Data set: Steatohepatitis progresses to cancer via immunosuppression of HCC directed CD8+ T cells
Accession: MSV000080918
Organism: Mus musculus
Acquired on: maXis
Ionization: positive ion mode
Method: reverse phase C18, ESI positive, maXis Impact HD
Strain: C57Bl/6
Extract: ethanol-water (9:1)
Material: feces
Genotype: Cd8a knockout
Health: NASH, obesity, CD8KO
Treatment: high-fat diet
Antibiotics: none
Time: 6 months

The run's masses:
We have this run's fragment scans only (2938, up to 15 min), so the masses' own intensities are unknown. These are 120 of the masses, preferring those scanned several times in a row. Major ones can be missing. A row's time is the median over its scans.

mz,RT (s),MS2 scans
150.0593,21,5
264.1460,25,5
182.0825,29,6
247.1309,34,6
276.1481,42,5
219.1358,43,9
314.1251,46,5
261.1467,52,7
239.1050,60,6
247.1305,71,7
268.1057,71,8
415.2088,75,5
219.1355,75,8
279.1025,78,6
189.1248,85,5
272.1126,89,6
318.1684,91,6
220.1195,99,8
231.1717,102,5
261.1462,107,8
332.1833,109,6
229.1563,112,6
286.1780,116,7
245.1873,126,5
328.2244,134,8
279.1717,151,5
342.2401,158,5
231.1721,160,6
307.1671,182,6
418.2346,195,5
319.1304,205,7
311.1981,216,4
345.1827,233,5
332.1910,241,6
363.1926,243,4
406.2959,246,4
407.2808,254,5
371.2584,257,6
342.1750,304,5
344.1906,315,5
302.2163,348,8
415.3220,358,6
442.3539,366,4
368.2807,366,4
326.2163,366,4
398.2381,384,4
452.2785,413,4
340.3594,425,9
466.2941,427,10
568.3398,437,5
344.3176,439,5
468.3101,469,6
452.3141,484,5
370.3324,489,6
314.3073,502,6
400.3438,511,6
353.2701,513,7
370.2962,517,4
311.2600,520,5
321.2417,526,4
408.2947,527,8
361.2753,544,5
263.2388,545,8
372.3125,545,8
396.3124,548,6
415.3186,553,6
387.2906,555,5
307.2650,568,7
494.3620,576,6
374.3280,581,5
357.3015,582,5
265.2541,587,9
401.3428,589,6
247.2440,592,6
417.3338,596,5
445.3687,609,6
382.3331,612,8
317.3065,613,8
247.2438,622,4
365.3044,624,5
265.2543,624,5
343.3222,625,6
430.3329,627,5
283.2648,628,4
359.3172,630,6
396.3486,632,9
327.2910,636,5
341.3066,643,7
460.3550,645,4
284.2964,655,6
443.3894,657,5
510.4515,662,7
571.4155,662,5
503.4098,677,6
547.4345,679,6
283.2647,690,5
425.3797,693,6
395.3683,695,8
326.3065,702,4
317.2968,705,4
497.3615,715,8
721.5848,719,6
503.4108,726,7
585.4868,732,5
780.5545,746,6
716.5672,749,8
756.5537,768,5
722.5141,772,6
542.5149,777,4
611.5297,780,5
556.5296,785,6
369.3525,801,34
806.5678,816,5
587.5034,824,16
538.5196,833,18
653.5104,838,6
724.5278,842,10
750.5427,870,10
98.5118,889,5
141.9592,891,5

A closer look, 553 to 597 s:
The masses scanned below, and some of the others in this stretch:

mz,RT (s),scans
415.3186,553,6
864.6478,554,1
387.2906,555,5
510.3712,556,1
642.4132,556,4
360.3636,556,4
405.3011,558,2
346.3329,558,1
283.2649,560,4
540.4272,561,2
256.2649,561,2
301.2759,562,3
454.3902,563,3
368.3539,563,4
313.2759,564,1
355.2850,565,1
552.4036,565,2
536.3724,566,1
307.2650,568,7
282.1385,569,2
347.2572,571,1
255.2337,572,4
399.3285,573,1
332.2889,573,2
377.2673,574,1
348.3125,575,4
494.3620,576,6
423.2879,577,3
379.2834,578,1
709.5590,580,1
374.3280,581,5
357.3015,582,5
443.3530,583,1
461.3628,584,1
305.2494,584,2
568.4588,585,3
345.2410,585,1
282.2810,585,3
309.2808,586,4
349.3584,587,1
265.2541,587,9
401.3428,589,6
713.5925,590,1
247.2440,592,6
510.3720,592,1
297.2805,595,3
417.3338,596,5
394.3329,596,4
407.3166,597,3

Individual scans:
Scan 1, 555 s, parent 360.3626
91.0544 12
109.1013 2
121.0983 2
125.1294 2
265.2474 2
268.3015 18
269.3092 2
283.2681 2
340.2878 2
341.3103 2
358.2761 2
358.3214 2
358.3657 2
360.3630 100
Tentatively Cetalkonium, CCCCCCCCCCCCCCCC[N+](C)(C)Cc1ccccc1 or a related isomer (C25H46N, [M]+). (p = 0.58). Likely class: Benzene and substituted derivatives.
Peaks: 91.0544 C7H7+; 109.1013 C8H13+; 268.3015 C18H38N+ (C7H8 lost); 360.3630 C25H46N+ precursor

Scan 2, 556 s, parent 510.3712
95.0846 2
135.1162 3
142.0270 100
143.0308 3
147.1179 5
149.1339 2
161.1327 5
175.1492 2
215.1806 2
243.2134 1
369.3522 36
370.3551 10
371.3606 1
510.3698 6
Level 3: C29H52NO4P | [M+H]+ | CC(C)CCCC(C)C1CCC2C3CC=C4CC(OP(=O)(O)OCCN)CCC4(C)C3CCC12C or isomer.
Peaks: 95.0846 C7H11+; 135.1162 C10H15+; 142.0270 C2H9NO4P+; 147.1179 C11H15+; 149.1339 C11H17+; 161.1327 C12H17+; 175.1492 C13H19+; 215.1806 C16H23+; 369.3522 C27H45+; 510.3698 C29H53NO4P+ precursor

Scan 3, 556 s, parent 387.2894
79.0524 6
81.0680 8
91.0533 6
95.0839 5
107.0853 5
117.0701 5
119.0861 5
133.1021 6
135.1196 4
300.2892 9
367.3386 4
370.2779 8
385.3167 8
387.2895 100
Composition C25H39O3+; not identified further. This scan alone may not settle the call.

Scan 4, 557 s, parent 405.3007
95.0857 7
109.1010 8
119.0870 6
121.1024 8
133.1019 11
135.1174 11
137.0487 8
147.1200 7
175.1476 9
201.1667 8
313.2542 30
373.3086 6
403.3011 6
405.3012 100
Probably MG 22:5, C25H40O4, as [M+H]+. (p = 0.75).
Peaks: 95.0857 C7H11+; 109.1010 C8H13+; 119.0870 C9H11+; 121.1024 C9H13+; 133.1019 C10H13+; 135.1174 C10H15+; 175.1476 C13H19+; 313.2542 C22H33O+ (C3H8O3 lost); 405.3012 C25H41O4+ precursor

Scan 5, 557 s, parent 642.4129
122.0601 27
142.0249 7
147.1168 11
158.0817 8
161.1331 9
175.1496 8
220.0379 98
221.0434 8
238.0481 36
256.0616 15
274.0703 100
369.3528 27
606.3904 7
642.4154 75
Fragments with one fitting formula: 161.1331 C12H17+, 147.1168 C11H15+.

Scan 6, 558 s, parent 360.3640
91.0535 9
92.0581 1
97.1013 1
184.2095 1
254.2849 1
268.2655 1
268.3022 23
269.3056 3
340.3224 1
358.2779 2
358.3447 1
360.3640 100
[M]+ of C25H46N: Cetalkonium, CCCCCCCCCCCCCCCC[N+](C)(C)Cc1ccccc1, or an isomer much like it. (p = 0.96). Likely class: Benzene and substituted derivatives.
Peaks: 91.0535 C7H7+; 268.3022 C18H38N+ (C7H8 lost); 360.3640 C25H46N+ precursor

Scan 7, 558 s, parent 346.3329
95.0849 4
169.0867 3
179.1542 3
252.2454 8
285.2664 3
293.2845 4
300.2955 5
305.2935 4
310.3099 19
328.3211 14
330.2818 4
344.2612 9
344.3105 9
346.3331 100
Ion formula probably C20H44NO3+.

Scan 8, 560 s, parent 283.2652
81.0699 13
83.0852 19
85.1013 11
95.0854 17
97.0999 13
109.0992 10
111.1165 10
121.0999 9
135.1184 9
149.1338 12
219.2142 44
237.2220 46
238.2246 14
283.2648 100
Ion C18H35O2+, likely [M+H]+ of C18H34O2; structure open.

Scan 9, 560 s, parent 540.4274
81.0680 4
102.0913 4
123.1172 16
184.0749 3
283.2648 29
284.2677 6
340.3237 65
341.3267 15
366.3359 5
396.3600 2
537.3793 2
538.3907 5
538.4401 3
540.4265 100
Ion C31H58NO6+, likely [M+H]+ of C31H57NO6; structure open. (p = 0.79).
Structure candidates for C31H57NO6 [M+H]+, most likely first: CCCCCCCCCCCCCCCC(=O)OCCN1C(C)(C)CC(OC(=O)CCC(=O)O)CC1(C)C (in silico) (0.23); something else (0.77)
Peaks: 102.0913 C5H12NO+; 123.1172 C9H15+; 184.0749 C12H10NO+; 283.2648 C18H35O2+; 340.3237 C21H42NO2+; 366.3359 C23H44NO2+; 540.4265 C31H58NO6+ precursor

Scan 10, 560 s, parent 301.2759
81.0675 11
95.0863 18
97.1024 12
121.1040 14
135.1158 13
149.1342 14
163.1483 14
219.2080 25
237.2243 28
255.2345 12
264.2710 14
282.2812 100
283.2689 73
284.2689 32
Ion C18H37O3+, likely [M+H]+ of C18H36O3; structure open. Some main peaks are unassigned, so the spectrum may be mixed.

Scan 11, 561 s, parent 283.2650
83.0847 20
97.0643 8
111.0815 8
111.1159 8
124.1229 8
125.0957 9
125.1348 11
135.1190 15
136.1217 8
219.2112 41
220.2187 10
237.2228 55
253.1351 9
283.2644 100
Appears at about the same time as scan 10, and together they fit one molecule, C18H36O3, as [M+H]+ there and [M+H-H2O]+ here. Going by this scan only: Probably FA 16:1 ethyl ester, C18H34O2, as [M+H]+. (p = 0.75).
Peaks: 83.0847 C6H11+; 97.0643 C6H9O+; 111.0815 C7H11O+; 111.1159 C8H15+; 125.0957 C8H13O+; 219.2112 C16H27+; 237.2228 C16H29O+ (C2H6O lost); 283.2644 C18H35O2+ precursor

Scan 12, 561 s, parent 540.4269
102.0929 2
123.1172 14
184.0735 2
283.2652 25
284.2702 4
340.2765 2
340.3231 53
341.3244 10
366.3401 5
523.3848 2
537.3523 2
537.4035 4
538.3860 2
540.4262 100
Ion C31H58NO6+, likely [M+H]+ of C31H57NO6; structure open. (p = 0.79). Likely class: Fatty Acyls.
Structure candidates for C31H57NO6 [M+H]+, most likely first: CCCCCCCCCCCCCCCC(=O)OCCN1C(C)(C)CC(OC(=O)CCC(=O)O)CC1(C)C (in silico) (0.23); something else (0.77)
Peaks: 123.1172 C9H15+; 283.2652 C18H35O2+; 340.3231 C21H42NO2+; 366.3401 C23H44NO2+; 540.4262 C31H58NO6+ precursor

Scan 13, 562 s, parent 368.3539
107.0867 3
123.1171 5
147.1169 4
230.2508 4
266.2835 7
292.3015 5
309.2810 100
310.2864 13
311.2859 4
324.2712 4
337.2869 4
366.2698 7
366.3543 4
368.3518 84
Ion formula probably C23H46NO2+. (p = 0.85).
Peaks: 123.1171 C9H15+; 266.2835 C18H36N+; 292.3015 C20H38N+ (C3H8O2 lost); 309.2810 C20H37O2+ (C3H9N lost); 368.3518 C23H46NO2+ precursor

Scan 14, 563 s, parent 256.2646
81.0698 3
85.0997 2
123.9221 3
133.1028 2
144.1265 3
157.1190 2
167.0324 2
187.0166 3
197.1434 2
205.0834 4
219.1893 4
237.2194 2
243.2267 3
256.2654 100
Ion formula probably C16H34NO+.

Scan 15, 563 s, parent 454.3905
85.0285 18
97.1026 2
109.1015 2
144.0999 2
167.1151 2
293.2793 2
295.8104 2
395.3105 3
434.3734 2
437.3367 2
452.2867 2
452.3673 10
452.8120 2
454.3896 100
Ion formula probably C27H52NO4+.

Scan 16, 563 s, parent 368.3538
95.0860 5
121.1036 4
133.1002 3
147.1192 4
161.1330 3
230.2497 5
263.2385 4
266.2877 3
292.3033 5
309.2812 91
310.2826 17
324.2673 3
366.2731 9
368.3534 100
Ion C23H46NO2+, likely [M]+ of C23H46NO2; structure open. (p = 0.77).
Peaks: 95.0860 C7H11+; 230.2497 C14H32NO+; 309.2812 C20H37O2+ (C3H9N lost); 368.3534 C23H46NO2+ precursor

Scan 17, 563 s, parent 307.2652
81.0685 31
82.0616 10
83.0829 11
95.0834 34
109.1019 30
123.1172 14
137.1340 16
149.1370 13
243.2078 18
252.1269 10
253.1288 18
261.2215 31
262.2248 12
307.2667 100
Precursor loses C2H6O to 261.2215. Fragments with one fitting formula: 123.1172 C9H15+, 109.1019 C8H13+.

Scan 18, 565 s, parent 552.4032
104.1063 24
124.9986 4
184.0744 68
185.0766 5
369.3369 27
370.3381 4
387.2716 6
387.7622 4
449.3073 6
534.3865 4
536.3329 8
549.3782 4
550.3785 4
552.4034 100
[M+H]+ of LPC 20:0, C28H58NO7P (rule-based lipid annotation). The spectrum gives chain length, not branching or attachment site.
Peaks: 104.1063 C5H14NO+; 184.0744 C5H15NO4P+; 369.3369 C23H45O3+; 552.4034 C28H59NO7P+ precursor

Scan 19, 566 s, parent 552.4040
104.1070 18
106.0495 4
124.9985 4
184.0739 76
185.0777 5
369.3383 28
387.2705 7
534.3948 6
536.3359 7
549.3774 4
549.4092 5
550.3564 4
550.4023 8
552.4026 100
LPC 20:0, C28H58NO7P, [M+H]+; lysophosphatidylcholine by its class-specific fragments.
Peaks: 104.1070 C5H14NO+; 106.0495 C3H8NO3+; 184.0739 C5H15NO4P+; 369.3383 C23H45O3+; 534.3948 C28H57NO6P+ (H2O lost); 552.4026 C28H59NO7P+ precursor

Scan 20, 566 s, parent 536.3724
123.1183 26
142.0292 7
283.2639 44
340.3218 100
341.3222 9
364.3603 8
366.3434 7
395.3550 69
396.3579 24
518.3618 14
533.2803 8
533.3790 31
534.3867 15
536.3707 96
Fragments are those of a lysophosphatidylethanolamine. Mass fits LPE 22:1, C27H54NO7P, as [M+H]+.
Peaks: 283.2639 C18H35O2+; 340.3218 C21H42NO2+; 364.3603 C24H46NO+; 395.3550 C25H47O3+; 518.3618 C27H53NO6P+ (H2O lost); 536.3707 C27H55NO7P+ precursor

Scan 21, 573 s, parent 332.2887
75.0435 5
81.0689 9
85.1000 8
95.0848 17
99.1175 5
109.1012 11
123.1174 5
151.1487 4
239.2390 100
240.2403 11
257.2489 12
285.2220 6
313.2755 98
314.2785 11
Tentatively the lipid MG 16:0 (C19H38O4, [M+H]+). The selected precursor is its M+1 isotope peak. (p = 0.62)

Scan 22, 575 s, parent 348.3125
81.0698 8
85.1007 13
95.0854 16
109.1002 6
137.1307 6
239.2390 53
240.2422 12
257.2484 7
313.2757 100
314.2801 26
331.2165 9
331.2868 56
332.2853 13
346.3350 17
C19H38O4, [M+NH4]+: MG 16:0 or an isomer (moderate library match).
Peaks: 81.0698 C6H9+; 85.1007 C6H13+; 95.0854 C7H11+; 239.2390 C16H31O+; 257.2484 C16H33O2+ (C3H9NO2 lost); 313.2757 C19H37O3+ (H2O + NH3 lost); 331.2868 C19H39O4+ (NH3 lost)

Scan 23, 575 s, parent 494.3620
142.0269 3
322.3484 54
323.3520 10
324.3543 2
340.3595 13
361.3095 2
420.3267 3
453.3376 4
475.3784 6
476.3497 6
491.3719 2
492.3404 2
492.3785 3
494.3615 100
C25H52NO6P, [M+H]+: LPE O-20:1 or an isomer (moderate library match).
Peaks: 322.3484 C22H44N+; 340.3595 C22H46NO+; 420.3267 C22H47NO4P+ (C3H6O2 lost); 476.3497 C25H51NO5P+ (H2O lost); 494.3615 C25H53NO6P+ precursor

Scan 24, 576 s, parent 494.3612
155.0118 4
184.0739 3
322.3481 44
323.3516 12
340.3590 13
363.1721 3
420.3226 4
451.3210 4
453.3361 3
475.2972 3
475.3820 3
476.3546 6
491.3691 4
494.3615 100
Tentative: LPE O-20:1 (C25H52NO6P, [M+H]+). The chain is known only by its carbons and double bonds.
Peaks: 155.0118 C3H8O5P+; 322.3481 C22H44N+; 340.3590 C22H46NO+; 420.3226 C22H47NO4P+ (C3H6O2 lost); 476.3546 C25H51NO5P+ (H2O lost); 494.3615 C25H53NO6P+ precursor

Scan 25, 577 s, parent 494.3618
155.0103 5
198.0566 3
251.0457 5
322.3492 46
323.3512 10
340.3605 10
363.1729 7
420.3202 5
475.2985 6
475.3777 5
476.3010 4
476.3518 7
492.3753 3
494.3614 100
Lipid LPE O-20:1 (C25H52NO6P, [M+H]+); chains and positions are not fixed. (p = 0.90).
Peaks: 155.0103 C3H8O5P+; 322.3492 C22H44N+; 340.3605 C22H46NO+; 476.3518 C25H51NO5P+ (H2O lost); 494.3614 C25H53NO6P+ precursor

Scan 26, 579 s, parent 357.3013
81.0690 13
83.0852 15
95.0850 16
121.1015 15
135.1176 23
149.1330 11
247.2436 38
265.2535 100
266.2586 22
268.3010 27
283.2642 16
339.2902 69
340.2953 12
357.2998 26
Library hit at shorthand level: MG 18:1 | C21H40O4 | [M+H]+.
Peaks: 81.0690 C6H9+; 83.0852 C6H11+; 95.0850 C7H11+; 121.1015 C9H13+; 135.1176 C10H15+; 149.1330 C11H17+; 247.2436 C18H31+; 265.2535 C18H33O+ (C3H8O3 lost); 283.2642 C18H35O2+ (C3H6O2 lost); 339.2902 C21H39O3+ (H2O lost); 357.2998 C21H41O4+ precursor

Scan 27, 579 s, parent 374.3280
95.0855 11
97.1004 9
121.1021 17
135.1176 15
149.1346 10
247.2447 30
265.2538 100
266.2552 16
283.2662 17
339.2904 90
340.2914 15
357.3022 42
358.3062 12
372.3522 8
Appears at about the same time as scan 26, and together they fit one molecule, C21H40O4, as [M+H]+ there and [M+NH4]+ here. Lipid MG 18:1 (C21H40O4, [M+NH4]+); chains and positions are not fixed. (p = 0.92).
Peaks: 95.0855 C7H11+; 97.1004 C7H13+; 121.1021 C9H13+; 135.1176 C10H15+; 265.2538 C18H33O+; 339.2904 C21H39O3+ (H2O + NH3 lost); 357.3022 C21H41O4+ (NH3 lost)

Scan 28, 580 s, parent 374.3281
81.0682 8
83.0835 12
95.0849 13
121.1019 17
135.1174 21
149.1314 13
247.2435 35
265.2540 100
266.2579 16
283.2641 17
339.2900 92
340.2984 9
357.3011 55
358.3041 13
Comes out with scan 26, and together they fit one molecule, C21H40O4, as [M+H]+ there and [M+NH4]+ here. Lipid MG 18:1 (C21H40O4, [M+NH4]+); chains and positions are not fixed. (p = 0.92).
Peaks: 95.0849 C7H11+; 121.1019 C9H13+; 135.1174 C10H15+; 247.2435 C18H31+; 265.2540 C18H33O+; 283.2641 C18H35O2+ (C3H9NO2 lost); 339.2900 C21H39O3+ (H2O + NH3 lost); 357.3011 C21H41O4+ (NH3 lost)

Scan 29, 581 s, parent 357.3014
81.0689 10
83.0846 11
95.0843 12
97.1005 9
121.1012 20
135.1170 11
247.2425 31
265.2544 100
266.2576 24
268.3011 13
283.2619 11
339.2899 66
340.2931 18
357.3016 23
[M+H]+ of MG 18:1, C21H40O4; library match, given at the level the spectrum supports. The chain is known only by its carbons and double bonds.
Peaks: 81.0689 C6H9+; 83.0846 C6H11+; 97.1005 C7H13+; 121.1012 C9H13+; 135.1170 C10H15+; 247.2425 C18H31+; 265.2544 C18H33O+ (C3H8O3 lost); 283.2619 C18H35O2+ (C3H6O2 lost); 339.2899 C21H39O3+ (H2O lost); 357.3016 C21H41O4+ precursor

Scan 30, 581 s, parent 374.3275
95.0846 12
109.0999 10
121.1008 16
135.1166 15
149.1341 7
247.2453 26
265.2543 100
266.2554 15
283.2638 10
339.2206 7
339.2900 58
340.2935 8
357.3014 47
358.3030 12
Appears at about the same time as scan 26, and together they fit one molecule, C21H40O4, as [M+H]+ there and [M+NH4]+ here. Lipid MG 18:1 (C21H40O4, [M+NH4]+); chains and positions are not fixed. (p = 0.92).
Peaks: 95.0846 C7H11+; 121.1008 C9H13+; 135.1166 C10H15+; 265.2543 C18H33O+; 283.2638 C18H35O2+ (C3H9NO2 lost); 339.2900 C21H39O3+ (H2O + NH3 lost); 357.3014 C21H41O4+ (NH3 lost)

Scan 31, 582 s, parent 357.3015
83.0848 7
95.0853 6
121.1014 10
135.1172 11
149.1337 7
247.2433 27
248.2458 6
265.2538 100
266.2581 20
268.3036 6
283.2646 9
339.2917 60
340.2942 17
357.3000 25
Lipid MG 18:1 (C21H40O4, [M+H]+), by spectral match.
Peaks: 83.0848 C6H11+; 95.0853 C7H11+; 121.1014 C9H13+; 135.1172 C10H15+; 149.1337 C11H17+; 247.2433 C18H31+; 265.2538 C18H33O+ (C3H8O3 lost); 283.2646 C18H35O2+ (C3H6O2 lost); 339.2917 C21H39O3+ (H2O lost); 357.3000 C21H41O4+ precursor

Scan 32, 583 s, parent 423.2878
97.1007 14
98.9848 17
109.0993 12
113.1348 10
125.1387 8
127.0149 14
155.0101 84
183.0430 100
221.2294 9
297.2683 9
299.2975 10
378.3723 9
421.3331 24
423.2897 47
Ion formula probably C21H44O6P+. (p = 0.83).
Peaks: 97.1007 C7H13+; 98.9848 H4O4P+; 127.0149 C2H8O4P+; 155.0101 C3H8O5P+; 183.0430 C5H12O5P+; 423.2897 C21H44O6P+ precursor

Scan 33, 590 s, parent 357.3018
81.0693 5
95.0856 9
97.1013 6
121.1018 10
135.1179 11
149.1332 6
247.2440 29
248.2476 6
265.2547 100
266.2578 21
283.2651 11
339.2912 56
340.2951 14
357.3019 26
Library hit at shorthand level: MG 18:1 | C21H40O4 | [M+H]+. The chain is known only by its carbons and double bonds.
Peaks: 81.0693 C6H9+; 95.0856 C7H11+; 97.1013 C7H13+; 121.1018 C9H13+; 135.1179 C10H15+; 149.1332 C11H17+; 247.2440 C18H31+; 265.2547 C18H33O+ (C3H8O3 lost); 283.2651 C18H35O2+ (C3H6O2 lost); 339.2912 C21H39O3+ (H2O lost); 357.3019 C21H41O4+ precursor

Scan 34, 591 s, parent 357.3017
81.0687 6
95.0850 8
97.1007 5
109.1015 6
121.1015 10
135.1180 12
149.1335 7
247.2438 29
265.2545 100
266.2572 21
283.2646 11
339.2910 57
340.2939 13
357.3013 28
Lipid MG 18:1 (C21H40O4, [M+H]+), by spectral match. Double-bond position and branching are not determined.
Peaks: 95.0850 C7H11+; 97.1007 C7H13+; 109.1015 C8H13+; 121.1015 C9H13+; 135.1180 C10H15+; 149.1335 C11H17+; 247.2438 C18H31+; 265.2545 C18H33O+ (C3H8O3 lost); 283.2646 C18H35O2+ (C3H6O2 lost); 339.2910 C21H39O3+ (H2O lost); 357.3013 C21H41O4+ precursor

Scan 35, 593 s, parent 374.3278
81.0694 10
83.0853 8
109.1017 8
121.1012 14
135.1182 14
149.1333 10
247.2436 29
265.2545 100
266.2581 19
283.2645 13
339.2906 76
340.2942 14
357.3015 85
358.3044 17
This mass peaks at the same time as that of scan 26, and together they fit one molecule, C21H40O4, as [M+H]+ there and [M+NH4]+ here. Lipid MG 18:1 (C21H40O4, [M+NH4]+); chains and positions are not fixed. (p = 0.93).
Peaks: 81.0694 C6H9+; 83.0853 C6H11+; 109.1017 C8H13+; 121.1012 C9H13+; 135.1182 C10H15+; 149.1333 C11H17+; 247.2436 C18H31+; 265.2545 C18H33O+; 283.2645 C18H35O2+ (C3H9NO2 lost); 339.2906 C21H39O3+ (H2O + NH3 lost); 357.3015 C21H41O4+ (NH3 lost)

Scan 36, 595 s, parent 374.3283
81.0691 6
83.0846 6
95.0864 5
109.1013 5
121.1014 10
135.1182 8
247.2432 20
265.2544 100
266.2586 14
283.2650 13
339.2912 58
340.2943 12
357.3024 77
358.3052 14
This mass peaks at the same time as that of scan 26, and together they fit one molecule, C21H40O4, as [M+H]+ there and [M+NH4]+ here. Lipid MG 18:1 (C21H40O4, [M+NH4]+); chains and positions are not fixed. (p = 0.93).
Peaks: 81.0691 C6H9+; 83.0846 C6H11+; 95.0864 C7H11+; 109.1013 C8H13+; 121.1014 C9H13+; 135.1182 C10H15+; 247.2432 C18H31+; 265.2544 C18H33O+; 283.2650 C18H35O2+ (C3H9NO2 lost); 339.2912 C21H39O3+ (H2O + NH3 lost); 357.3024 C21H41O4+ (NH3 lost)

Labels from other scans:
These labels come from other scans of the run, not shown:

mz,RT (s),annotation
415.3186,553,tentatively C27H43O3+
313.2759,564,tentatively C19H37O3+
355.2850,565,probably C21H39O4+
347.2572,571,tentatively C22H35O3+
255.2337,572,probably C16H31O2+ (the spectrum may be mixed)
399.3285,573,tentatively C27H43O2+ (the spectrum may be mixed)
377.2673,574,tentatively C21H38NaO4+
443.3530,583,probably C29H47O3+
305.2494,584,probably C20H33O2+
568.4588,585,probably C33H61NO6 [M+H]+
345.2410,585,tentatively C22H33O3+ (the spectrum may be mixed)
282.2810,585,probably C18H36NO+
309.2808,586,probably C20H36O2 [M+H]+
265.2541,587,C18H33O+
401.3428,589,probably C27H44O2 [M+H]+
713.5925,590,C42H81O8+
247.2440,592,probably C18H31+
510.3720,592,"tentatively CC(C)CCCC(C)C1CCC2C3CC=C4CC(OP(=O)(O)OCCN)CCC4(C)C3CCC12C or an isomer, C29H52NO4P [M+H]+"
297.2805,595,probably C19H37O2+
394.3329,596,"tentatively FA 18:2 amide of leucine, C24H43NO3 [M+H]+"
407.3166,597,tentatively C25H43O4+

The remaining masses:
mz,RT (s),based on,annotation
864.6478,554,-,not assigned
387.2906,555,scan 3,probably C25H39O3+
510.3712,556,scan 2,"tentatively CC(C)CCCC(C)C1CCC2C3CC=C4CC(OP(=O)(O)OCCN)CCC4(C)C3CCC12C or an isomer, C29H52NO4P [M+H]+"
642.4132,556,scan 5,not assigned
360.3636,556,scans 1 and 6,"Cetalkonium or an isomer, C25H46N [M]+, usually a lab contaminant"
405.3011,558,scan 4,"likely MG 22:5, C25H40O4 [M+H]+"
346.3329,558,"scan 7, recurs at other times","tentatively C20H44NO3+ (perhaps background, or a peak's tail)"
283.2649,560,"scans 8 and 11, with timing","likely FA 16:1 ethyl ester, C18H34O2 [M+H]+, though it may just be [M+H-H2O]+ of the molecule that gives 301.2759 (C18H36O3)"
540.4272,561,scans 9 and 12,probably C31H57NO6 [M+H]+
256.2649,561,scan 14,tentatively C16H34NO+
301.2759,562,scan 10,probably C18H36O3 [M+H]+ (the spectrum may be mixed)
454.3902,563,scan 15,tentatively C27H52NO4+
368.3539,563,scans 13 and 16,probably C23H46NO2 [M]+
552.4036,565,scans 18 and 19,"LPC 20:0, C28H58NO7P [M+H]+"
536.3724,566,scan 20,"LPE 22:1, C27H54NO7P [M+H]+"
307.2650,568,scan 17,not assigned
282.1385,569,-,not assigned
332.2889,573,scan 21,perhaps an isotope peak of C19H39O4+
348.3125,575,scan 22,"tentatively MG 16:0 or an isomer, C19H38O4 [M+NH4]+"
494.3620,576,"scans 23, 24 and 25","LPE O-20:1, C25H52NO6P [M+H]+"
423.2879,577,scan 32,tentatively C21H44O6P+
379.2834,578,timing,probably [M+Na]+ of the molecule that gives 357.3015 (putatively MG 18:1)
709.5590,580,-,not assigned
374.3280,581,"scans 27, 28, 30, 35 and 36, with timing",probably [M+NH4]+ of the molecule that gives 357.3015 (putatively MG 18:1)
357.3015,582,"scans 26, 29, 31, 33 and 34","putatively MG 18:1, C21H40O4 [M+H]+"
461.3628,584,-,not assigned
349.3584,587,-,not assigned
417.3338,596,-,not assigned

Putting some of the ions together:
- At 582 s, 3 masses probably come from one molecule, putatively MG 18:1 (C21H40O4): 357.3015 [M+H]+, 379.2834 [M+Na]+ and 374.3280 [M+NH4]+.